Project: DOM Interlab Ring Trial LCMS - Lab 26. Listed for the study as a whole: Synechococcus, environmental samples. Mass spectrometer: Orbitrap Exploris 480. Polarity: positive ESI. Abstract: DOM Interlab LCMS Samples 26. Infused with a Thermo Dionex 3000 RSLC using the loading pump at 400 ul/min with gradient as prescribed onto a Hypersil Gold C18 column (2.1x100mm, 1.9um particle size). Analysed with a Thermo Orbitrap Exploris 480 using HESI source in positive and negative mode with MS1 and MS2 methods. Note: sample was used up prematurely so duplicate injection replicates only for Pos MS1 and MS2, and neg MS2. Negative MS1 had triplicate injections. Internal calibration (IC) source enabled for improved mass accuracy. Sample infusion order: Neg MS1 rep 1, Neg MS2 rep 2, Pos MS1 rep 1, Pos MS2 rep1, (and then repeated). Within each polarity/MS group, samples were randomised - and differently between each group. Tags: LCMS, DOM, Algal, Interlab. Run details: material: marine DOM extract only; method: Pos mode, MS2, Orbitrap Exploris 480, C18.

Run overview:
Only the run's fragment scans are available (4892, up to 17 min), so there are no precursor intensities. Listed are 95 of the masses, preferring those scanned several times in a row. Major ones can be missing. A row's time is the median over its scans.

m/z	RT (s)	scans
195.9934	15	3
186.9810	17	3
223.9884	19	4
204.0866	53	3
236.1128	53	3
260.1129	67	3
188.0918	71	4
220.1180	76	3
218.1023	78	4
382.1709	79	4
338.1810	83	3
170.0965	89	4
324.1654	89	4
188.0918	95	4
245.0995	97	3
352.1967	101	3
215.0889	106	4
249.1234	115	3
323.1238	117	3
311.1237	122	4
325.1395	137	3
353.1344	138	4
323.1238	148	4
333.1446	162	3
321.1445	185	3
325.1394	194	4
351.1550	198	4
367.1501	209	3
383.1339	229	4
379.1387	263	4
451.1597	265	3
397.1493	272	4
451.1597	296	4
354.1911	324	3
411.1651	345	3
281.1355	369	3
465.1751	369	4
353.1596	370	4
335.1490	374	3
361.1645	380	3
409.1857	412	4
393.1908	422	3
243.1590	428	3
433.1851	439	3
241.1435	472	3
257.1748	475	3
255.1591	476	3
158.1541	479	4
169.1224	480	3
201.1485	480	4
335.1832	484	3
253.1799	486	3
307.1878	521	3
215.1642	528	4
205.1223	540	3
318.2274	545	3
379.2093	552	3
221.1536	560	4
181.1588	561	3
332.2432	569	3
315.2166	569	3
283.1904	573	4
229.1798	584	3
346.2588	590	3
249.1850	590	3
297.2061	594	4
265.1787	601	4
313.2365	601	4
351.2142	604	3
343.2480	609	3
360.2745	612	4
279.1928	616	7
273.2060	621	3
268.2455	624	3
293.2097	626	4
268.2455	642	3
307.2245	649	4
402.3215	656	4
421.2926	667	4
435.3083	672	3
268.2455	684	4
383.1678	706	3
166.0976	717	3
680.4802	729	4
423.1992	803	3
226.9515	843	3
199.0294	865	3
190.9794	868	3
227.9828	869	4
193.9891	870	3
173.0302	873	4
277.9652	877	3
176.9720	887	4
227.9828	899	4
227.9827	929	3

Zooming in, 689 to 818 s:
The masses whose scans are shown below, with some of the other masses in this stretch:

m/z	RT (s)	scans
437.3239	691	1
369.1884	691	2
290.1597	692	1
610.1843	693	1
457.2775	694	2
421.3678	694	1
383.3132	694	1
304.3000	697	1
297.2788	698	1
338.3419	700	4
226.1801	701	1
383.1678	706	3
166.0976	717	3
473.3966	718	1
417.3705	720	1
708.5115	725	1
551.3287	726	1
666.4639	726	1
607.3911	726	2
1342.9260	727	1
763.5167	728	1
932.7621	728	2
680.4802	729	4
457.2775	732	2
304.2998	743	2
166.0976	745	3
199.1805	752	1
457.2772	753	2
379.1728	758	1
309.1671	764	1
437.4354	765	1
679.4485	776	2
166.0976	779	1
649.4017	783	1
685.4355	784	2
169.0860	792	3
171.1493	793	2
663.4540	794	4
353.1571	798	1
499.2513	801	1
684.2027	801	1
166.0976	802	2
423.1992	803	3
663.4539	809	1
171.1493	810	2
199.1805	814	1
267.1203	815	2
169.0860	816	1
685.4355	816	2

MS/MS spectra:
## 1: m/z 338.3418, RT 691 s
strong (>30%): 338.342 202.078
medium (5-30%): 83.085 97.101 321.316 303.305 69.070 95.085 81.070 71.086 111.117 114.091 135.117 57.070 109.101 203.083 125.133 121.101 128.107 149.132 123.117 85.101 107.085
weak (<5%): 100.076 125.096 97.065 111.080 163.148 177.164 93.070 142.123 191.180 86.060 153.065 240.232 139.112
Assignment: Ion formula C22H44NO+; adduct and structure open. Estimated probability 0.99.
Peak formulas, by exact mass: 57.070: C4H9+; 69.070: C5H9+; 71.086: C5H11+; 81.070: C6H9+; 83.085: C6H11+; 85.101: C6H13+; 86.060: C4H8NO+; 93.070: C7H9+; 95.085: C7H11+; 97.065: C6H9O+; 97.101: C7H13+; 100.076: C5H10NO+; 107.085: C8H11+; 109.101: C8H13+; 111.080: C7H11O+; 111.117: C8H15+; 114.091: C6H12NO+; 121.101: C9H13+; 123.117: C9H15+; 125.096: C8H13O+; 125.133: C9H17+; 128.107: C7H14NO+; 135.117: C10H15+; 139.112: C9H15O+; 142.123: C8H16NO+; 149.132: C11H17+; 163.148: C12H19+; 177.164: C13H21+; 240.232: C15H30NO+ (C7H14 lost); 303.305: C22H39+ (H2O + NH3 lost); 321.316: C22H41O+ (NH3 lost); 338.342: precursor

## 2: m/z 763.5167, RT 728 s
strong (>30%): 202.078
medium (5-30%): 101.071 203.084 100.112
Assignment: By mass alone: 101.071 C4H9N2O+, 100.112 C6H14N+. No confident formula. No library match.

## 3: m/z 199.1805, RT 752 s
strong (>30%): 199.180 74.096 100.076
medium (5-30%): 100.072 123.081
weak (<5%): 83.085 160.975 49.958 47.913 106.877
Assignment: Ion C11H23N2O+, likely [M+H]+ of C11H22N2O; structure open. Estimated probability 0.89. Class: Organic carbonic acids and derivatives.
Candidates for C11H22N2O [M+H]+, with the chance of each: 3-cyclohexyl-1,1-diethylurea, CCN(CC)C(=O)NC1CCCCC1 0.20; other 0.80
Peak formulas, by exact mass: 74.096: C4H12N+; 83.085: C6H11+; 100.076: C5H10NO+ (C6H13N lost); 199.180: precursor

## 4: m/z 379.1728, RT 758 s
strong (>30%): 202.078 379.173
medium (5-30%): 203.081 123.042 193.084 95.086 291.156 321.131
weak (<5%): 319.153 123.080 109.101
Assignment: Tentative composition C18H28NaO7+. Another ion of the same compound would help confirm this. Estimated probability 0.73.
Peak formulas, by exact mass: 95.086: C7H11+; 109.101: C8H13+; 123.042: C5H8NaO2+; 123.080: C8H11O+; 193.084: C9H14NaO3+; 291.156: C15H24NaO4+ (C3H4O3 lost); 321.131: C15H22NaO6+ (C3H6O lost); 379.173: precursor

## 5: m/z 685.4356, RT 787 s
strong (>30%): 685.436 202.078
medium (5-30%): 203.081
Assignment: [M+Na]+ of C42H63O4P, probably Tris(2,4-di-tert-butylphenyl)phosphate, CC(C)(C)c1ccc(OP(=O)(Oc2ccc(C(C)(C)C)cc2C(C)(C)C)Oc2ccc(C(C)(C)C)cc2C(C)(C)C)c(C(C)(C)C)c1. Another ion of the same compound would help confirm this. Estimated probability 0.74.

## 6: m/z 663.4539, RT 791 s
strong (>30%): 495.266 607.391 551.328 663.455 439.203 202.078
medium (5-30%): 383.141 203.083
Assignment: Level 2: Tris(2,4-di-tert-butylphenyl)phosphate | C42H63O4P | [M+H]+ | c1c(C(C)(C)C)ccc(OP(=O)(Oc2ccc(C(C)(C)C)cc2C(C)(C)C)Oc2ccc(C(C)(C)C)cc2C(C)(C)C)c1C(C)(C)C. Compound class: Organic acids and derivatives > Organic phosphoric acids and derivatives.
Peak formulas, by exact mass: 383.141: C22H24O4P+; 439.203: C26H32O4P+; 495.266: C30H40O4P+; 551.328: C34H48O4P+; 607.391: C38H56O4P+ (C4H8 lost); 663.455: precursor

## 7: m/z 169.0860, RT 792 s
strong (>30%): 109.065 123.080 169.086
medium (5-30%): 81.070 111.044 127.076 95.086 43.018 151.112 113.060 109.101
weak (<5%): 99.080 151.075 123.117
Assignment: Ion C9H13O3+, likely [M+H]+ of C9H12O3; structure open. Estimated probability 0.83.
Candidates for C9H12O3 [M+H]+, with the chance of each: 3-methyl-2-(3-oxobutyl)-2H-furan-5-one, CC(=O)CCC1OC(=O)C=C1C 0.27; 3,5-dimethyl-5-(2-oxopropyl)furan-2-one, CC(=O)CC1(C)C=C(C)C(=O)O1 0.14; CC(=O)CCC1=C(C)COC1=O (in silico) 0.05; other 0.54
Peak formulas, by exact mass: 43.018: C2H3O+; 81.070: C6H9+ (C3H4O3 lost); 95.086: C7H11+ (C2H2O3 lost); 99.080: C6H11O+ (C3H2O2 lost); 109.065: C7H9O+ (C2H4O2 lost); 111.044: C6H7O2+ (C3H6O lost); 113.060: C6H9O2+ (C3H4O lost); 123.080: C8H11O+ (CH2O2 lost); 127.076: C7H11O2+ (C2H2O lost); 151.075: C9H11O2+ (H2O lost); 169.086: precursor

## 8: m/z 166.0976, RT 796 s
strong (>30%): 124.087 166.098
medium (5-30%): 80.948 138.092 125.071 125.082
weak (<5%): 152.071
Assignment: Ion C8H12N3O+, likely [M+H]+ of C8H11N3O; structure open. Estimated probability 0.98. Class: Organonitrogen compounds.
Candidates for C8H11N3O [M+H]+, with the chance of each: N-(2,5-dimethylpyrimidin-4-yl)acetamide, CC(=O)Nc1nc(C)ncc1C (in silico) 0.08; N-(2,6-dimethylpyrimidin-4-yl)acetamide, CC(=O)Nc1cc(C)nc(C)n1 (in silico) 0.06; N-(4,6-dimethylpyrimidin-2-yl)acetamide, CC(=O)Nc1nc(C)cc(C)n1 0.06; other 0.80
Peak formulas, by exact mass: 124.087: C6H10N3+ (C2H2O lost); 125.071: C6H9N2O+ (C2H3N lost); 166.098: precursor

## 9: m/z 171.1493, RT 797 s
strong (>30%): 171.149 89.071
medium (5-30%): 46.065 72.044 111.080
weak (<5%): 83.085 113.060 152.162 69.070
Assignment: [M+H]+ of C9H18N2O, probably 3-Cyclohexyl-1,1-dimethylurea, CN(C)C(=O)NC1CCCCC1. Estimated probability 0.87. Class: Organic carbonic acids and derivatives.
Candidates for C9H18N2O [M+H]+, with the chance of each: 3-Cyclohexyl-1,1-dimethylurea, CN(C)C(=O)NC1CCCCC1 0.87; other 0.13
Peak formulas, by exact mass: 46.065: C2H8N+; 69.070: C5H9+; 72.044: C3H6NO+ (C6H13N lost); 83.085: C6H11+ (*C1CCCCC1); 89.071: C3H9N2O+ (C6H10 lost); 111.080: C7H11O+ (C2H8N2 lost); 171.149: precursor

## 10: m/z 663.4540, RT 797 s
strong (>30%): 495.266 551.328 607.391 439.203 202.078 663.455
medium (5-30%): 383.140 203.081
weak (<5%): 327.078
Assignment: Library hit: Tris(2,4-di-tert-butylphenyl)phosphate; C42H63O4P; [M+H]+; CC(C)(C)c1ccc(OP(=O)(Oc2ccc(C(C)(C)C)cc2C(C)(C)C)Oc2ccc(C(C)(C)C)cc2C(C)(C)C)c(C(C)(C)C)c1. Compound class: Organic phosphoric acids and derivatives.
Peak formulas, by exact mass: 383.140: C22H24O4P+; 439.203: C26H32O4P+; 495.266: C30H40O4P+; 551.328: C34H48O4P+; 607.391: C38H56O4P+ (C4H8 lost); 663.455: precursor

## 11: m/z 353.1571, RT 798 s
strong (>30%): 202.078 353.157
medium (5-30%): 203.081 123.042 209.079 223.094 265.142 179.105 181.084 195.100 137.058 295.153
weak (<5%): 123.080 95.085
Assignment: Tentative composition C16H26NaO7+. This spectrum alone may not be enough to confirm it.

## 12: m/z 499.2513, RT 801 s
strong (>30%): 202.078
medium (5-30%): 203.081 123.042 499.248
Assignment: No confident formula. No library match.

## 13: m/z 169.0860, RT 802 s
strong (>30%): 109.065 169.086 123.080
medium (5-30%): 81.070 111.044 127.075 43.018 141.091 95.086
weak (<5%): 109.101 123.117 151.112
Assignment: Ion C9H13O3+, likely [M+H]+ of C9H12O3; structure open. Estimated probability 0.83.
Candidates for C9H12O3 [M+H]+, with the chance of each: 3-methyl-2-(3-oxobutyl)-2H-furan-5-one, CC(=O)CCC1OC(=O)C=C1C 0.27; 3,5-dimethyl-5-(2-oxopropyl)furan-2-one, CC(=O)CC1(C)C=C(C)C(=O)O1 0.14; CC(=O)CCC1=C(C)COC1=O (in silico) 0.05; other 0.54
Peak formulas, by exact mass: 43.018: C2H3O+; 81.070: C6H9+ (C3H4O3 lost); 95.086: C7H11+ (C2H2O3 lost); 109.065: C7H9O+ (C2H4O2 lost); 111.044: C6H7O2+ (C3H6O lost); 123.080: C8H11O+ (CH2O2 lost); 127.075: C7H11O2+ (C2H2O lost); 141.091: C8H13O2+ (CO lost); 169.086: precursor

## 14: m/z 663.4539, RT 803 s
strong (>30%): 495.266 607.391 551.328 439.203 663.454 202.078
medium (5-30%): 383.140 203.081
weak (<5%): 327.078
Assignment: Formula C42H63O4P, ion [M+H]+. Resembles Tris(2,4-di-tert-butylphenyl)phosphate (CC(C)(C)c1ccc(OP(=O)(Oc2ccc(C(C)(C)C)cc2C(C)(C)C)Oc2ccc(C(C)(C)C)cc2C(C)(C)C)c(C(C)(C)C)c1) but not peak for peak; possibly an isomer. Belongs to Organic acids and derivatives > Organic phosphoric acids and derivatives.
Peak formulas, by exact mass: 383.140: C22H24O4P+; 439.203: C26H32O4P+; 495.266: C30H40O4P+; 551.328: C34H48O4P+; 607.391: C38H56O4P+ (C4H8 lost); 663.454: precursor

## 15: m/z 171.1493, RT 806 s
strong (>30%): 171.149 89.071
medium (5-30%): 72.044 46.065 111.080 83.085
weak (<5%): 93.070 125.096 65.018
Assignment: Ion C9H19N2O+, likely [M+H]+ of C9H18N2O; structure open. Estimated probability 0.96.
Candidates for C9H18N2O [M+H]+, with the chance of each: 3-Cyclohexyl-1,1-dimethylurea, CN(C)C(=O)NC1CCCCC1 0.44; other 0.56
Peak formulas, by exact mass: 46.065: C2H8N+; 72.044: C3H6NO+ (C6H13N lost); 83.085: C6H11+ (C3H8N2O lost); 89.071: C3H9N2O+ (C6H10 lost); 93.070: C7H9+; 111.080: C7H11O+ (C2H8N2 lost); 125.096: C8H13O+ (CH6N2 lost); 171.149: precursor

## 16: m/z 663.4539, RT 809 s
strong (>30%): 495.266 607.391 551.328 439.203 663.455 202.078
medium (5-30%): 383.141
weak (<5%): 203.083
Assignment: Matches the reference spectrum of Tris(2,4-di-tert-butylphenyl)phosphate. Formula C42H63O4P, ion [M+H]+, structure C(C)(C)(C)c1cc(C(C)(C)C)ccc1OP(=O)(Oc1ccc(C(C)(C)C)cc1C(C)(C)C)Oc1ccc(C(C)(C)C)cc1C(C)(C)C. (Organic acids and derivatives / Organic phosphoric acids and derivatives).
Peak formulas, by exact mass: 383.141: C22H24O4P+; 439.203: C26H32O4P+; 495.266: C30H40O4P+; 551.328: C34H48O4P+; 607.391: C38H56O4P+ (C4H8 lost); 663.455: precursor

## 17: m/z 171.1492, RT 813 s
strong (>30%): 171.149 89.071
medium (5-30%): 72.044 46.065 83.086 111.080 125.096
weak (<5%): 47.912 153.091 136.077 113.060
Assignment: Ion C9H19N2O+, likely [M+H]+ of C9H18N2O; structure open. Estimated probability 0.96.
Candidates for C9H18N2O [M+H]+, with the chance of each: 3-Cyclohexyl-1,1-dimethylurea, CN(C)C(=O)NC1CCCCC1 0.44; other 0.56
Peak formulas, by exact mass: 46.065: C2H8N+; 72.044: C3H6NO+ (C6H13N lost); 83.086: C6H11+ (C3H8N2O lost); 89.071: C3H9N2O+ (C6H10 lost); 111.080: C7H11O+ (C2H8N2 lost); 125.096: C8H13O+ (CH6N2 lost); 171.149: precursor

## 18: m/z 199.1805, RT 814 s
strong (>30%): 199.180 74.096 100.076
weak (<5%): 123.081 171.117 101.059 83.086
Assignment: Ion C11H23N2O+, likely [M+H]+ of C11H22N2O; structure open. Estimated probability 0.94. Class: Organic carbonic acids and derivatives.
Candidates for C11H22N2O [M+H]+, with the chance of each: 3-cyclohexyl-1,1-diethylurea, CCN(CC)C(=O)NC1CCCCC1 0.24; 3-(cyclopentylmethyl)-1,1-diethylurea, CCN(CC)C(=O)NCC1CCCC1 0.06; other 0.70
Peak formulas, by exact mass: 74.096: C4H12N+; 83.086: C6H11+; 100.076: C5H10NO+ (C6H13N lost); 199.180: precursor

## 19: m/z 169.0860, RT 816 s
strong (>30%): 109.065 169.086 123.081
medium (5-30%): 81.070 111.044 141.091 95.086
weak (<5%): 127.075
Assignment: Ion C9H13O3+, likely [M+H]+ of C9H12O3; structure open. Estimated probability 0.94.
Candidates for C9H12O3 [M+H]+, with the chance of each: 3-methyl-2-(3-oxobutyl)-2H-furan-5-one, CC(=O)CCC1OC(=O)C=C1C 0.22; 3,5-dimethyl-5-(2-oxopropyl)furan-2-one, CC(=O)CC1(C)C=C(C)C(=O)O1 0.10; CC(=O)CCC1=C(C)COC1=O (in silico) 0.05; other 0.63
Peak formulas, by exact mass: 81.070: C6H9+ (C3H4O3 lost); 95.086: C7H11+ (C2H2O3 lost); 109.065: C7H9O+ (C2H4O2 lost); 111.044: C6H7O2+ (C3H6O lost); 123.081: C8H11O+ (CH2O2 lost); 127.075: C7H11O2+ (C2H2O lost); 141.091: C8H13O2+ (CO lost); 169.086: precursor

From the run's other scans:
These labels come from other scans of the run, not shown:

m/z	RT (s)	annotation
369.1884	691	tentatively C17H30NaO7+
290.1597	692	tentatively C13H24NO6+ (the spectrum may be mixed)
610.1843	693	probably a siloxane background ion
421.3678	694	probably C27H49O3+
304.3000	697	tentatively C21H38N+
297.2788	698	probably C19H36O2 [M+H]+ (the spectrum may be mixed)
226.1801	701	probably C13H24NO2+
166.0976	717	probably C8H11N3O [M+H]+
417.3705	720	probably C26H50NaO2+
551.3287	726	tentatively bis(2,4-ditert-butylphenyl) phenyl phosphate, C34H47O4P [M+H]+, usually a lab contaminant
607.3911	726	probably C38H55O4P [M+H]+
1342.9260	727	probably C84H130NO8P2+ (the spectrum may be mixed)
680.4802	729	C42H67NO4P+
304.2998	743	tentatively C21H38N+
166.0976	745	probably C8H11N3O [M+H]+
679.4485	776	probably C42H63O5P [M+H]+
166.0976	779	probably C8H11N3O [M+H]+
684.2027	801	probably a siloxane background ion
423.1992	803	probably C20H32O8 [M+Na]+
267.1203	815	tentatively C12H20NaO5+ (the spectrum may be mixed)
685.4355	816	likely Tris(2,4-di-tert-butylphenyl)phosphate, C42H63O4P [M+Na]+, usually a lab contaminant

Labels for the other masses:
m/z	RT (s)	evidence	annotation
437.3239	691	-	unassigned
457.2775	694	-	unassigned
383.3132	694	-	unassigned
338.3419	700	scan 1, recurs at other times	C22H44NO+ (perhaps background, or a peak's tail)
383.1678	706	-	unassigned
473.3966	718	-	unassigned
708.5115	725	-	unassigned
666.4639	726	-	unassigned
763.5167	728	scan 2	unassigned
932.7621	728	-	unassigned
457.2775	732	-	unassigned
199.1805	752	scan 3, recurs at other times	probably C11H22N2O [M+H]+ (perhaps background, or a peak's tail)
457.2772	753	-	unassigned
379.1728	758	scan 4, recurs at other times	tentatively C18H28NaO7+ (perhaps background, or a peak's tail)
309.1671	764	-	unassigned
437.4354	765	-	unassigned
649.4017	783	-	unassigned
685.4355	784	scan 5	likely Tris(2,4-di-tert-butylphenyl)phosphate, C42H63O4P [M+Na]+, usually a lab contaminant
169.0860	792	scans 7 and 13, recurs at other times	probably C9H12O3 [M+H]+ (perhaps background, or a peak's tail)
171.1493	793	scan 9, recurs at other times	likely 3-Cyclohexyl-1,1-dimethylurea, C9H18N2O [M+H]+ (perhaps background, or a peak's tail)
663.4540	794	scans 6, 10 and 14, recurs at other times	putatively Tris(2,4-di-tert-butylphenyl)phosphate, C42H63O4P [M+H]+, usually a lab contaminant (perhaps background, or a peak's tail)
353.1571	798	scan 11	tentatively C16H26NaO7+
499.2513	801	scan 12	unassigned
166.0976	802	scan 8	probably C8H11N3O [M+H]+
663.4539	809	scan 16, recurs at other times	putatively Tris(2,4-di-tert-butylphenyl)phosphate, C42H63O4P [M+H]+, usually a lab contaminant (perhaps background, or a peak's tail)
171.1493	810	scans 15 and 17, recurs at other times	probably C9H18N2O [M+H]+ (perhaps background, or a peak's tail)
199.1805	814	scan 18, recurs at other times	probably C11H22N2O [M+H]+ (perhaps background, or a peak's tail)
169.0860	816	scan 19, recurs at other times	probably C9H12O3 [M+H]+ (perhaps background, or a peak's tail)